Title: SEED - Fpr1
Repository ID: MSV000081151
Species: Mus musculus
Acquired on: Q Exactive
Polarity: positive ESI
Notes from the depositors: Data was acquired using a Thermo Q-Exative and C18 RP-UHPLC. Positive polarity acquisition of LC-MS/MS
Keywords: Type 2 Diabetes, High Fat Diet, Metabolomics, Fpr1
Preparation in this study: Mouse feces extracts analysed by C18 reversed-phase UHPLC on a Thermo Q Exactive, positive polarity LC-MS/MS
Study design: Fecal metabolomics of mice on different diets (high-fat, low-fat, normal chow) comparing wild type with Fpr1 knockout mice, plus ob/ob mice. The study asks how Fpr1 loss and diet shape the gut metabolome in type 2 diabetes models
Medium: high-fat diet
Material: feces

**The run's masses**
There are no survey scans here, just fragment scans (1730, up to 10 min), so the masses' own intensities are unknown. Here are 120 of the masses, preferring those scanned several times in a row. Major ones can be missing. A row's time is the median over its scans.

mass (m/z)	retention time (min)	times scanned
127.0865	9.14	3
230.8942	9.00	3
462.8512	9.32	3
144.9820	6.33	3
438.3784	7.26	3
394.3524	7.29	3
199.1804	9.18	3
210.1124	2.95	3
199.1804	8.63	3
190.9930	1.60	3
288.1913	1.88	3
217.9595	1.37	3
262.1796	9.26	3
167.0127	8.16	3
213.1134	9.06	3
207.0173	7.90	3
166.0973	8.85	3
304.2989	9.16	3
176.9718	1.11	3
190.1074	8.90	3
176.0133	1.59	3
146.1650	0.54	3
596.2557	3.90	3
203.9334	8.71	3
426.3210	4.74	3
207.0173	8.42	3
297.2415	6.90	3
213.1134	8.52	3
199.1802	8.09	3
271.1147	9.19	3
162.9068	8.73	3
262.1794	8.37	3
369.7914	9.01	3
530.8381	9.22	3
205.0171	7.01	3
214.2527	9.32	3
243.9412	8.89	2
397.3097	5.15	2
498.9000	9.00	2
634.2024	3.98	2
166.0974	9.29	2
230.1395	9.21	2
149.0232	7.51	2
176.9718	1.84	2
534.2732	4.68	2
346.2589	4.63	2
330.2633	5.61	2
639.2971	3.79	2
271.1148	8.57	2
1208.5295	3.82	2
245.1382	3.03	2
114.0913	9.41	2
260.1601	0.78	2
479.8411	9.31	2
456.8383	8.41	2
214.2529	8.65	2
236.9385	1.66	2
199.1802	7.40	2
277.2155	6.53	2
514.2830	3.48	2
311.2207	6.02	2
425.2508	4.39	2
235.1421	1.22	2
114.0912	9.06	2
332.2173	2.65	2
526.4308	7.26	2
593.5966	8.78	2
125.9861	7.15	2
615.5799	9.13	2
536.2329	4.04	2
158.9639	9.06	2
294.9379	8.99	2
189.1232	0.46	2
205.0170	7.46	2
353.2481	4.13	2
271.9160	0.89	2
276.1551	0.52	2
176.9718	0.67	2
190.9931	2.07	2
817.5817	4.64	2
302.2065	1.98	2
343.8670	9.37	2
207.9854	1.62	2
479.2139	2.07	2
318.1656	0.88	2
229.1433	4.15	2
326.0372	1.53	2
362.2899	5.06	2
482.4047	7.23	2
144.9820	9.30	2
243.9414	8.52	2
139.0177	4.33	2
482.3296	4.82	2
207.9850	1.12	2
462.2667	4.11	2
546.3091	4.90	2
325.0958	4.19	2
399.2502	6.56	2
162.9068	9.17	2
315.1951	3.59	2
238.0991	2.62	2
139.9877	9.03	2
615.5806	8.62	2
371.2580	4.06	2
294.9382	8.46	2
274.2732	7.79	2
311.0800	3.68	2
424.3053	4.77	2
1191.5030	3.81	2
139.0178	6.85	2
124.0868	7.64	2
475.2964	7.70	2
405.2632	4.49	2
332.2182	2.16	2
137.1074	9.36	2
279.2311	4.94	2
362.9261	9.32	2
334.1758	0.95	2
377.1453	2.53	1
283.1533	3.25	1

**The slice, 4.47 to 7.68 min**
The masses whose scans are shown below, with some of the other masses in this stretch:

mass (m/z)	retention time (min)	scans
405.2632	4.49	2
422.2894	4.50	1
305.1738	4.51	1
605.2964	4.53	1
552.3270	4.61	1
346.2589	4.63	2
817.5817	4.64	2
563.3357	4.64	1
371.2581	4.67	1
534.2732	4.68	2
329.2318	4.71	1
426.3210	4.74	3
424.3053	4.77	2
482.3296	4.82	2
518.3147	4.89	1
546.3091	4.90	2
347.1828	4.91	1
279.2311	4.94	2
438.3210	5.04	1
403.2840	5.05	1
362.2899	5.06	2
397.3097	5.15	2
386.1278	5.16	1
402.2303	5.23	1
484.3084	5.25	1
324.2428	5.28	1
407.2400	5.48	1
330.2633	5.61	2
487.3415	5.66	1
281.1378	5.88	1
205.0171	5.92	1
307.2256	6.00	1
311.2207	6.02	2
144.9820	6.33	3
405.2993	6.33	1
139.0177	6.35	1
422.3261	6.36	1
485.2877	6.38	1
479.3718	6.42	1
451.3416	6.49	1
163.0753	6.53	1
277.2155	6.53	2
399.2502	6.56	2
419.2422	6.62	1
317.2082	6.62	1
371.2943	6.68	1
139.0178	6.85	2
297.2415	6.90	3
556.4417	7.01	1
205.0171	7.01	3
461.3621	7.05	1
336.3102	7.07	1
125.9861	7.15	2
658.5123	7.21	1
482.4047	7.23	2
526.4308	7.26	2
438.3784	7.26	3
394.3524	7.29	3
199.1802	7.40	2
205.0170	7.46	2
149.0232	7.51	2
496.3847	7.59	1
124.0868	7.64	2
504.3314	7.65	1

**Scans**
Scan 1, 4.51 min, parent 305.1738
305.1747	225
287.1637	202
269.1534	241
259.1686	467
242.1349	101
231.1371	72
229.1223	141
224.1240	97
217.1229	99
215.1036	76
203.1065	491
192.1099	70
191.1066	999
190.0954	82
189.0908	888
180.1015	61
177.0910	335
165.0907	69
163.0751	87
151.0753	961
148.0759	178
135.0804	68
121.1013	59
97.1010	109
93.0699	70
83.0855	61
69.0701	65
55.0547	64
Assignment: Tentative composition C18H25O4+. Estimated probability 0.69.
Fragment ions: 55.0547 C4H7+; 69.0701 C5H9+; 83.0855 C6H11+; 93.0699 C7H9+; 97.1010 C7H13+; 121.1013 C9H13+ (C9H12O4 lost); 135.0804 C9H11O+ (C9H14O3 lost); 151.0753 C9H11O2+ (C9H14O2 lost); 163.0751 C10H11O2+ (C8H14O2 lost); 165.0907 C10H13O2+ (C8H12O2 lost); 177.0910 C11H13O2+ (C7H12O2 lost); 189.0908 C12H13O2+ (C6H12O2 lost); 191.1066 C12H15O2+ (C6H10O2 lost); 203.1065 C13H15O2+ (C5H10O2 lost); 217.1229 C14H17O2+ (C4H8O2 lost); 229.1223 C15H17O2+ (C3H8O2 lost); 231.1371 C15H19O2+ (C3H6O2 lost); 259.1686 C17H23O2+ (CH2O2 lost); 269.1534 C18H21O2+ (2 H2O lost); 287.1637 C18H23O3+ (H2O lost); 305.1747 C18H25O4+ (precursor)

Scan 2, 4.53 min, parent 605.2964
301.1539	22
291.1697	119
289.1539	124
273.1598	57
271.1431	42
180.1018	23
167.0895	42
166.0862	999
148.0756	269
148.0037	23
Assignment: Composition C33H41N4O7+; not identified further. Estimated probability 0.93. Class: Tetrapyrroles and derivatives.
Fragment ions: 148.0756 C9H10NO+; 166.0862 C9H12NO2+; 271.1431 C16H19N2O2+; 273.1598 C16H21N2O2+; 289.1539 C16H21N2O3+; 291.1697 C16H23N2O3+

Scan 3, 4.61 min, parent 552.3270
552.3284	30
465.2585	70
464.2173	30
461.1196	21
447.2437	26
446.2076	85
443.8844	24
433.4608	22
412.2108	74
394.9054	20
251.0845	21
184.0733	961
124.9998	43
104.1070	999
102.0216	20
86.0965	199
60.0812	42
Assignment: A weak lead: LPC 18:2;O2, C26H50NO9P, [M+H]+. Estimated probability 0.90.
Fragment ions: 60.0812 C3H10N+; 86.0965 C5H12N+; 104.1070 C5H14NO+; 124.9998 C2H6O4P+; 184.0733 C5H15NO4P+; 412.2108 C17H35NO8P+ (C9H16O lost); 552.3284 C26H51NO9P+ (precursor)

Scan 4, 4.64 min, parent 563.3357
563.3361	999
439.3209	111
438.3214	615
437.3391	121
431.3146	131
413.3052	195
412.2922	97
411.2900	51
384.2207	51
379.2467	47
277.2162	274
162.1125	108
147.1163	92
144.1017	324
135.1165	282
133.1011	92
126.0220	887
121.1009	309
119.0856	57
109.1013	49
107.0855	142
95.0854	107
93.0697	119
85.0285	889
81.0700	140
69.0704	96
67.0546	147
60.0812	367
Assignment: Ion C27H51N2O8S+, likely [M+H]+ of C27H50N2O8S; structure open. Estimated probability 0.94.
Ranked candidates for C27H50N2O8S [M+H]+: C[N+](C)(C)CC(CC(=O)[O-])OC(=O)CCCCCCCC=CCCCCCCCC(=O)NCCS(=O)(=O)O (in silico) 0.19; not listed 0.81
Fragment ions: 60.0812 C3H10N+; 67.0546 C5H7+; 69.0704 C5H9+; 81.0700 C6H9+; 85.0285 C4H5O2+; 93.0697 C7H9+; 95.0854 C7H11+; 107.0855 C8H11+; 109.1013 C8H13+; 119.0856 C9H11+; 121.1009 C9H13+; 126.0220 C2H8NO3S+; 133.1011 C10H13+; 135.1165 C10H15+; 144.1017 C7H14NO2+; 147.1163 C11H15+; 162.1125 C7H16NO3+; 277.2162 C18H29O2+; 379.2467 C22H35O5+; 384.2207 C20H34NO4S+ (C7H17NO4 lost); 411.2900 C19H43N2O5S+ (C8H8O3 lost); 412.2922 C22H40N2O5+•; 438.3214 C25H44NO5+ (C2H7NO3S lost); 439.3209 C21H47N2O5S+ (C6H4O3 lost); 563.3361 C27H51N2O8S+ (precursor)

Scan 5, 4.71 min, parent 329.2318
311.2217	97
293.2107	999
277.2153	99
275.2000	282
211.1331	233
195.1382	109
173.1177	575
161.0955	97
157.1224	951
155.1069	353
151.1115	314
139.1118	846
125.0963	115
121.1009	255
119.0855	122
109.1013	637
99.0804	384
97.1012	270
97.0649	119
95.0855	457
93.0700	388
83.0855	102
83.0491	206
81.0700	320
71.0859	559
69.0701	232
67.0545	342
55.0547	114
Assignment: Ion C18H33O5+, likely [M+H]+ of C18H32O5; structure open. Estimated probability 0.82.
Fragment ions: 55.0547 C4H7+; 67.0545 C5H7+; 69.0701 C5H9+; 71.0859 C5H11+; 81.0700 C6H9+; 83.0491 C5H7O+; 83.0855 C6H11+; 93.0700 C7H9+; 95.0855 C7H11+; 97.0649 C6H9O+; 97.1012 C7H13+; 99.0804 C6H11O+; 109.1013 C8H13+; 119.0855 C9H11+; 121.1009 C9H13+; 125.0963 C8H13O+; 139.1118 C9H15O+ (C9H18O4 lost); 151.1115 C10H15O+ (C8H18O4 lost); 155.1069 C9H15O2+ (C9H18O3 lost); 157.1224 C9H17O2+ (C9H16O3 lost); 161.0955 C11H13O+; 173.1177 C9H17O3+ (C9H16O2 lost); 195.1382 C12H19O2+ (C6H14O3 lost); 211.1331 C12H19O3+ (C6H14O2 lost); 275.2000 C18H27O2+ (3 H2O lost); 293.2107 C18H29O3+ (2 H2O lost); 311.2217 C18H31O4+ (H2O lost)

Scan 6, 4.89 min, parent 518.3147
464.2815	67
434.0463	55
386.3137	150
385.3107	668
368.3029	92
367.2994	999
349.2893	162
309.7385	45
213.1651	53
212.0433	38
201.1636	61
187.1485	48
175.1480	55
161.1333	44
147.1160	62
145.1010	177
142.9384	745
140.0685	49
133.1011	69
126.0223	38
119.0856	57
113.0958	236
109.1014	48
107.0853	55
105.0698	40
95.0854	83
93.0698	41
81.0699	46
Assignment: Composition C26H48NO7S+; not identified further.

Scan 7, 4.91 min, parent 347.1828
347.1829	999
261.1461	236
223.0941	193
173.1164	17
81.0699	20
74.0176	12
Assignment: Ion C18H28NaO5+, likely [M+Na]+ of C18H28O5; structure open. Estimated probability 0.91.
Fragment ions: 81.0699 C6H9+; 173.1164 C9H17O3+ (C9H11NaO2 lost); 223.0941 C10H16NaO4+ (C8H12O lost); 261.1461 C14H22NaO3+ (C4H6O2 lost); 347.1829 C18H28NaO5+ (precursor)

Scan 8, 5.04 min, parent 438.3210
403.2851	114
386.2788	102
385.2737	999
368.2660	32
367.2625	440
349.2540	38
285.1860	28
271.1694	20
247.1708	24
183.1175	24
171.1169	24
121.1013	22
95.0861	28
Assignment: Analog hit: trihydroxycholestanoic acid | CC(CCCC(C)C1CCC2C3C(O)CC4CC(O)CCC4(C)C3CC(O)C12C)C(=O)O | [M+NH4]+ | delta -30.0470 | -C2H6. That gives C25H40O5 ([M+NH4]+). Treat the relationship as a lead only.
Fragment ions: 95.0861 C7H11+; 121.1013 C9H13+; 171.1169 C13H15+; 183.1175 C14H15+; 367.2625 C25H35O2+; 385.2737 C25H37O3+ (2 H2O + NH3 lost); 403.2851 C25H39O4+ (H2O + NH3 lost)

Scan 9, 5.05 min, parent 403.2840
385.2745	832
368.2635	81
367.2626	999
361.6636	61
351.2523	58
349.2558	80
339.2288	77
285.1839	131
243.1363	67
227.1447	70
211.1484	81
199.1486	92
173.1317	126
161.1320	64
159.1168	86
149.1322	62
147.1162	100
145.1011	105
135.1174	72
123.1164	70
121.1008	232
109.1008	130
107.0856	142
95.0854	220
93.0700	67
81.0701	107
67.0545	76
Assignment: Elutes with scan 8, and together they fit one molecule, C25H40O5, as [M+NH4]+ there and [M+H-H2O]+ here. That would make the ion C25H39O4+.
Fragment ions: 67.0545 C5H7+; 81.0701 C6H9+; 93.0700 C7H9+; 95.0854 C7H11+; 107.0856 C8H11+; 109.1008 C8H13+; 121.1008 C9H13+; 123.1164 C9H15+; 135.1174 C10H15+; 145.1011 C11H13+; 147.1162 C11H15+; 149.1322 C11H17+; 159.1168 C12H15+; 161.1320 C12H17+; 173.1317 C13H17+; 367.2626 C25H35O2+ (2 H2O lost); 385.2745 C25H37O3+ (H2O lost)

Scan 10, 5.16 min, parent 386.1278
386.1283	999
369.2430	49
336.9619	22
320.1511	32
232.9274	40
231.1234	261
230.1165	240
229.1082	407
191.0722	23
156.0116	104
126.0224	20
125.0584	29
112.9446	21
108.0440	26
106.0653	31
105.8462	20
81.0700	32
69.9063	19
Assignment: Ion C18H20N5O3S+, likely [M+H]+ of C18H19N5O3S; structure open. Estimated probability 0.98. Class: Benzene and substituted derivatives.
Ranked candidates for C18H19N5O3S [M+H]+: Nc1ccc(S(=O)(=O)Nc2nc3ccccc3nc2N2CCOCC2)cc1 0.11; not listed 0.89
Fragment ions: 81.0700 C6H9+; 106.0653 C7H8N+; 108.0440 C6H6NO+; 126.0224 C2H8NO3S+; 156.0116 C6H6NO2S+; 229.1082 C12H13N4O+ (C6H7NO2S lost); 230.1165 C12H14N4O+•; 231.1234 C12H15N4O+ (C6H5NO2S lost); 320.1511 C18H18N5O+ (H2O2S lost); 386.1283 C18H20N5O3S+ (precursor)

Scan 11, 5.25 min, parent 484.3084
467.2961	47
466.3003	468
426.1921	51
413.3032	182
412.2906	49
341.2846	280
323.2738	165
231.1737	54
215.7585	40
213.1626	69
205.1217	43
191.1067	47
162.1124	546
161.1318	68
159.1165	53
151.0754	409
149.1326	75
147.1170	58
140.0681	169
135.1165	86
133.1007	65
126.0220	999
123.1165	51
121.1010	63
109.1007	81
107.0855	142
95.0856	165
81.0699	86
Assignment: [M+H]+ of C26H45NO5S: Taurolithocholic acid, CC(CCC(=O)NCCS(=O)(=O)O)C1CCC2C3CCC4CC(O)CCC4(C)C3CCC12C, or an isomer much like it. Estimated probability 0.91. Class: Steroids and steroid derivatives.
Ranked candidates for C26H45NO5S [M+H]+: Taurolithocholic acid, CC(CCC(=O)NCCS(=O)(=O)O)C1CCC2C3CCC4CC(O)CCC4(C)C3CCC12C 0.33; CC(CCC(=O)NCCS(=O)(=O)O)C1CCC2C3C(O)CC4CCCCC4(C)C3CCC12C 0.08; CC(CCC(=O)NCCS(=O)(=O)O)C1CCC2C3CCC4CC(O)CCC4(C)C3CC(C)C12 0.04; not listed 0.55
Fragment ions: 81.0699 C6H9+; 95.0856 C7H11+; 107.0855 C8H11+; 109.1007 C8H13+; 121.1010 C9H13+; 123.1165 C9H15+; 126.0220 C2H8NO3S+; 133.1007 C10H13+; 135.1165 C10H15+; 147.1170 C11H15+; 149.1326 C11H17+; 151.0754 C9H11O2+; 159.1165 C12H15+; 161.1318 C12H17+; 162.1124 C7H16NO3+; 191.1067 C12H15O2+; 205.1217 C13H17O2+; 231.1737 C16H23O+; 323.2738 C24H35+; 341.2846 C24H37O+

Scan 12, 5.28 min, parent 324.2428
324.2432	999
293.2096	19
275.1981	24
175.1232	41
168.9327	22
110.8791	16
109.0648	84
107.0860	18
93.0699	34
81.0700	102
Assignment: By mass alone: 109.0648 C7H9O+, 107.0860 C8H11+, 93.0699 C7H9+, 81.0700 C6H9+.

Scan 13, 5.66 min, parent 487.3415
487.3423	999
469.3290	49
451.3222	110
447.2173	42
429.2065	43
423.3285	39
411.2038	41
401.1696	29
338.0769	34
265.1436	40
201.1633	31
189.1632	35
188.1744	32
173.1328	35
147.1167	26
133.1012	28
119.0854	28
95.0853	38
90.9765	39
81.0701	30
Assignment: Composition C30H47O5+; not identified further. Estimated probability 0.98. Class: Prenol lipids.
Fragment ions: 81.0701 C6H9+; 95.0853 C7H11+; 119.0854 C9H11+; 133.1012 C10H13+; 147.1167 C11H15+; 173.1328 C13H17+; 189.1632 C14H21+; 201.1633 C15H21+; 265.1436 C15H21O4+; 451.3222 C30H43O3+ (2 H2O lost); 487.3423 C30H47O5+ (precursor)

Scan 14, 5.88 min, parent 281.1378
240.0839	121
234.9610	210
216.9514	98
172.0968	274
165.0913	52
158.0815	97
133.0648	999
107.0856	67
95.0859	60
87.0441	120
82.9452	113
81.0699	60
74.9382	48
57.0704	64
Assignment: Tentative composition C15H21O5+. Estimated probability 0.76.
Fragment ions: 57.0704 C4H9+; 81.0699 C6H9+; 87.0441 C4H7O2+ (C11H14O3 lost); 95.0859 C7H11+ (C8H10O5 lost); 107.0856 C8H11+ (C7H10O5 lost); 133.0648 C9H9O+ (C6H12O4 lost); 165.0913 C10H13O2+ (C5H8O3 lost)

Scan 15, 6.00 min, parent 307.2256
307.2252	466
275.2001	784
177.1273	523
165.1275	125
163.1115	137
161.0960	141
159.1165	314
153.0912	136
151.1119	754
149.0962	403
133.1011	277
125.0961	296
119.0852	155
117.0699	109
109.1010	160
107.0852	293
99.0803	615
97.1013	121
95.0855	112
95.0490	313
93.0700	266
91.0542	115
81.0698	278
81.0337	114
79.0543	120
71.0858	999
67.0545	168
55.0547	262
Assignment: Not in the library, but it fragments like FA 18:3;O offset by +12.0000 = +C. Ion C19H31O3+, neutral C19H30O3. The link is tentative.
Fragment ions: 55.0547 C4H7+; 67.0545 C5H7+; 71.0858 C5H11+; 79.0543 C6H7+; 81.0337 C5H5O+; 81.0698 C6H9+; 91.0542 C7H7+; 93.0700 C7H9+; 95.0490 C6H7O+; 95.0855 C7H11+; 97.1013 C7H13+; 99.0803 C6H11O+; 107.0852 C8H11+; 109.1010 C8H13+ (C11H18O3 lost); 117.0699 C9H9+ (C10H22O3 lost); 119.0852 C9H11+ (C10H20O3 lost); 125.0961 C8H13O+ (C11H18O2 lost); 133.1011 C10H13+ (C9H18O3 lost); 149.0962 C10H13O+ (C9H18O2 lost); 151.1119 C10H15O+ (C9H16O2 lost); 159.1165 C12H15+ (C7H16O3 lost); 163.1115 C11H15O+ (C8H16O2 lost); 165.1275 C11H17O+ (C8H14O2 lost); 177.1273 C12H17O+ (C7H14O2 lost); 307.2252 C19H31O3+ (precursor)

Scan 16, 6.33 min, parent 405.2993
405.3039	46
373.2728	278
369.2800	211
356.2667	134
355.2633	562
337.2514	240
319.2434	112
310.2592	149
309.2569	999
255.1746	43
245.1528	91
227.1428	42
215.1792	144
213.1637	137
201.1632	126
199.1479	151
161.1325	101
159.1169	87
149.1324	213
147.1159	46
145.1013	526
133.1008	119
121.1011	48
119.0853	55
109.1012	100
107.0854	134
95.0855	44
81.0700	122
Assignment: Putatively methyl (3alpha)-3-hydroxy-12-oxocholan-24-oate (C25H40O4, [M+H]+): COC(=O)CCC(C)C1CCC2C3CCC4CC(O)CCC4(C)C3CC(=O)C12C. Compound class: Steroids and steroid derivatives.
Fragment ions: 81.0700 C6H9+; 95.0855 C7H11+; 107.0854 C8H11+; 109.1012 C8H13+; 119.0853 C9H11+; 121.1011 C9H13+; 133.1008 C10H13+; 145.1013 C11H13+; 147.1159 C11H15+; 149.1324 C11H17+; 159.1169 C12H15+; 161.1325 C12H17+; 199.1479 C15H19+; 201.1632 C15H21+; 213.1637 C16H21+ (C9H20O4 lost); 215.1792 C16H23+ (C9H18O4 lost); 245.1528 C16H21O2+ (C9H20O2 lost); 309.2569 C23H33+; 337.2514 C24H33O+; 355.2633 C24H35O2+; 369.2800 C25H37O2+ (2 H2O lost); 373.2728 C24H37O3+ (CH4O lost); 405.3039 C25H41O4+ (precursor)

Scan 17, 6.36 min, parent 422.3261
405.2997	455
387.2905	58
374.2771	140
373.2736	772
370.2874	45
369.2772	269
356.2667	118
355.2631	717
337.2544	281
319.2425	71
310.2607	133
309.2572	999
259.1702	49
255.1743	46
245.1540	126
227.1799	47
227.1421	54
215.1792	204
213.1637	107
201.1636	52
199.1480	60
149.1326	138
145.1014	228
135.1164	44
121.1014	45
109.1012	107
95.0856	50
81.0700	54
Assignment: Appears at about the same time as scan 16, and the two masses fit one molecule, C25H40O4, as [M+H]+ there and [M+NH4]+ here. [M+NH4]+ of C25H40O4: methyl (3alpha)-3-hydroxy-12-oxocholan-24-oate, COC(=O)CCC(C)C1CCC2C3CCC4CC(O)CCC4(C)C3CC(=O)C12C, or an isomer much like it. Estimated probability 0.91. Class: Steroids and steroid derivatives.
Ranked candidates for C25H40O4 [M+NH4]+: methyl (3alpha)-3-hydroxy-12-oxocholan-24-oate, COC(=O)CCC(C)C1CCC2C3CCC4CC(O)CCC4(C)C3CC(=O)C12C 0.36; COC1CCC2(C)C(CCC3C2CC(=O)C2(C)C(C(C)CCC(=O)O)CCC32)C1 0.09; COC(=O)CCC(C)C1CCC2C3CCC4CCCCC4(C)C3C(O)C(=O)C12C 0.03; not listed 0.52
Fragment ions: 81.0700 C6H9+; 95.0856 C7H11+; 109.1012 C8H13+; 121.1014 C9H13+; 135.1164 C10H15+; 145.1014 C11H13+; 149.1326 C11H17+; 199.1480 C15H19+; 201.1636 C15H21+; 213.1637 C16H21+; 215.1792 C16H23+; 227.1421 C16H19O+; 227.1799 C17H23+; 309.2572 C23H33+; 319.2425 C24H31+; 355.2631 C24H35O2+; 373.2736 C24H37O3+; 387.2905 C25H39O3+ (H2O + NH3 lost); 405.2997 C25H41O4+ (NH3 lost)

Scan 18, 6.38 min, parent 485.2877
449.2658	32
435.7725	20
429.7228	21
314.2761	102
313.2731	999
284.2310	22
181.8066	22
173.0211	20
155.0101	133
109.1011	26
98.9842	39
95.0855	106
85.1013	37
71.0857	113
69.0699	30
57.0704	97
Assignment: Tentative: LPG 16:0 (C22H45O9P, [M+H]+). Class: lysophosphatidylglycerol.
Fragment ions: 109.1011 C8H13+; 155.0101 C3H8O5P+; 173.0211 C3H10O6P+; 313.2731 C19H37O3+ (C3H9O6P lost); 449.2658 C22H42O7P+ (2 H2O lost)

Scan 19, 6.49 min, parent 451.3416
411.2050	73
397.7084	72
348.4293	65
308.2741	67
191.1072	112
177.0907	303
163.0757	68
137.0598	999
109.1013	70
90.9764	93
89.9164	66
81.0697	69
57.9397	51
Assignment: Composition C27H47O5+; not identified further. Estimated probability 0.93.
Fragment ions: 81.0697 C6H9+; 109.1013 C8H13+; 137.0598 C8H9O2+; 163.0757 C10H11O2+; 177.0907 C11H13O2+; 191.1072 C12H15O2+

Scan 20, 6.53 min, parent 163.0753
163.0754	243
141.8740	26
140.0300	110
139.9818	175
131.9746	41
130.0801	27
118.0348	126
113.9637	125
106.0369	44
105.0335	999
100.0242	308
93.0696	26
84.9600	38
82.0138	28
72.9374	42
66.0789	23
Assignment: Composition C10H11O2+; not identified further. Estimated probability 0.94.
Ranked candidates: 3-hydroxypropyl benzoate, O=C(OCCCO)c1ccccc1 as [M+H-H2O]+ 0.05; Benzoylacetone, CC(=O)CC(=O)c1ccccc1 as [M+H]+ 0.05; Allyl benzoate, C=CCOC(=O)c1ccccc1 as [M+H]+ 0.04; not listed 0.86
Fragment ions: 105.0335 C7H5O+ (C3H6O lost); 163.0754 C10H11O2+ (precursor)

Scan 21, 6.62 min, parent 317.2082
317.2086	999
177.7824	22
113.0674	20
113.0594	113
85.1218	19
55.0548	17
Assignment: Composition C18H30NaO3+; not identified further. Another ion of the same compound would help confirm this. Estimated probability 0.94.
Fragment ions: 55.0548 C4H7+; 113.0594 C6H9O2+; 317.2086 C18H30NaO3+ (precursor)

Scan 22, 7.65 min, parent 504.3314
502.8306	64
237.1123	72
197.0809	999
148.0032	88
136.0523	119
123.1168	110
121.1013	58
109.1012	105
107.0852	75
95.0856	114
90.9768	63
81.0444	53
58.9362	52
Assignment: Composition C29H46NO6+; not identified further. Estimated probability 0.97.
Fragment ions: 95.0856 C7H11+; 107.0852 C8H11+; 109.1012 C8H13+; 121.1013 C9H13+; 123.1168 C9H15+; 136.0523 C8H8O2+•; 197.0809 C10H13O4+; 237.1123 C13H17O4+

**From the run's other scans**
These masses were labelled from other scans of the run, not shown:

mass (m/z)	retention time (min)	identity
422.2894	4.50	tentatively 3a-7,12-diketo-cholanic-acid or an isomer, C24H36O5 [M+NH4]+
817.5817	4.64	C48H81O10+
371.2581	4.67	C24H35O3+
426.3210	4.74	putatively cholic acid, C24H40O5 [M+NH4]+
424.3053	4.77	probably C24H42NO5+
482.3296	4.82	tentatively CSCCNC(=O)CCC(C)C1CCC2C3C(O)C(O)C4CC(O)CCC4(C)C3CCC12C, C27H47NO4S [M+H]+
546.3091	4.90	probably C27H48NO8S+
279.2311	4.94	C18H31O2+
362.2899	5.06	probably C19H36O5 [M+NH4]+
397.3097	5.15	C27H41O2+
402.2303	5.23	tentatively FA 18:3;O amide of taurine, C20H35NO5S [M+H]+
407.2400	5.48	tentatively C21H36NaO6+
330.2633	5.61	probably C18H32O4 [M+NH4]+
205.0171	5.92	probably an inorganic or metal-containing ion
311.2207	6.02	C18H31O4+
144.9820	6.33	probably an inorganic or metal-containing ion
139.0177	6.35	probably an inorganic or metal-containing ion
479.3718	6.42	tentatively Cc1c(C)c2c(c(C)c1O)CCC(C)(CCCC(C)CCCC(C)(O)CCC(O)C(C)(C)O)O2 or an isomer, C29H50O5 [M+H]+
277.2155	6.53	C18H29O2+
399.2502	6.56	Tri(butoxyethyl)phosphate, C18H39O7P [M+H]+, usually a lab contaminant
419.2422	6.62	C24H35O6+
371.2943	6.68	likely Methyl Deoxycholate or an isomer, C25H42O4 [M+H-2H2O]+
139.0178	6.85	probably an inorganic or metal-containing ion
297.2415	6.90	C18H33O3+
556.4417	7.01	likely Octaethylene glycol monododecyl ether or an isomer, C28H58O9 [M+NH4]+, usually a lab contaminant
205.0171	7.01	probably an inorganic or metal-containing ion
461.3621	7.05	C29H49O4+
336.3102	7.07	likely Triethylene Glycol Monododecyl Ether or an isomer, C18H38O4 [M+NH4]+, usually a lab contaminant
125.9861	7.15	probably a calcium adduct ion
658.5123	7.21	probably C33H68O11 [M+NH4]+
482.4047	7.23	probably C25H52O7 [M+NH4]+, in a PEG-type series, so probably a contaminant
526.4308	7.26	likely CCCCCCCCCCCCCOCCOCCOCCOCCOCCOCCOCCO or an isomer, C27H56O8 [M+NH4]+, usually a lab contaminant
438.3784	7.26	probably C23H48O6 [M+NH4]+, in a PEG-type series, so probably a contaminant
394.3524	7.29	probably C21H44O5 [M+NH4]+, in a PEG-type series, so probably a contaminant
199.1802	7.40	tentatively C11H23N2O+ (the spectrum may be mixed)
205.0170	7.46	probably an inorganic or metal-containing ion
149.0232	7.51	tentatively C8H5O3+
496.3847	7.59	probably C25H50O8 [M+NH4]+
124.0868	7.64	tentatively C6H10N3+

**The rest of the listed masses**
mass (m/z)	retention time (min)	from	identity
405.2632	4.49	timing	probably [M+H]+ of the molecule that gives 422.2894 (tentatively 3a-7,12-diketo-cholanic-acid or an isomer)
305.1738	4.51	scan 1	tentatively C18H25O4+
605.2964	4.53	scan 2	C33H41N4O7+
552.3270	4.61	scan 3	tentatively LPC 18:2;O2, C26H50NO9P [M+H]+
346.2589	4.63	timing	probably [M+NH4]+ of the molecule that gives 329.2318 (C18H32O5)
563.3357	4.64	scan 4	probably C27H50N2O8S [M+H]+
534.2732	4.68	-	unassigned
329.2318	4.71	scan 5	probably C18H32O5 [M+H]+
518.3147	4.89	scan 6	probably C26H48NO7S+
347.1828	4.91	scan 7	probably C18H28O5 [M+Na]+
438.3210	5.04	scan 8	probably C25H40O5 [M+NH4]+
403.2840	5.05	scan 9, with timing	probably [M+H-H2O]+ of the molecule that gives 438.3210 (C25H40O5)
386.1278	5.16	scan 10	probably C18H19N5O3S [M+H]+
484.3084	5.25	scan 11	Taurolithocholic acid or an isomer, C26H45NO5S [M+H]+
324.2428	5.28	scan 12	unassigned
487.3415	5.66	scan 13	C30H47O5+
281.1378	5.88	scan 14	tentatively C15H21O5+
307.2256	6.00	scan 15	C19H31O3+
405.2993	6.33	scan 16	putatively methyl (3alpha)-3-hydroxy-12-oxocholan-24-oate, C25H40O4 [M+H]+
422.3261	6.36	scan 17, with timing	probably [M+NH4]+ of the molecule that gives 405.2993 (C25H40O4)
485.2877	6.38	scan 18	tentatively LPG 16:0 or an isomer, C22H45O9P [M+H]+
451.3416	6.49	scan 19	C27H47O5+
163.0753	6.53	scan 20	C10H11O2+
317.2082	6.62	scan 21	probably C18H30NaO3+
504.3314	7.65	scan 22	C29H46NO6+

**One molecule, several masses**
- At 4.50 min, 2 masses probably come from one molecule, tentatively 3a-7,12-diketo-cholanic-acid or an isomer (C24H36O5): 422.2894 [M+NH4]+ and 405.2632 [M+H]+.
- At 4.71 min, 2 masses probably come from one molecule, C18H32O5: 329.2318 [M+H]+ and 346.2589 [M+NH4]+.
- At 5.04 min, 2 masses probably come from one molecule, C25H40O5: 438.3210 [M+NH4]+ and 403.2840 [M+H-H2O]+.
- At 6.33 min, 2 masses probably come from one molecule, putatively methyl (3alpha)-3-hydroxy-12-oxocholan-24-oate (C25H40O4): 405.2993 [M+H]+ and 422.3261 [M+NH4]+.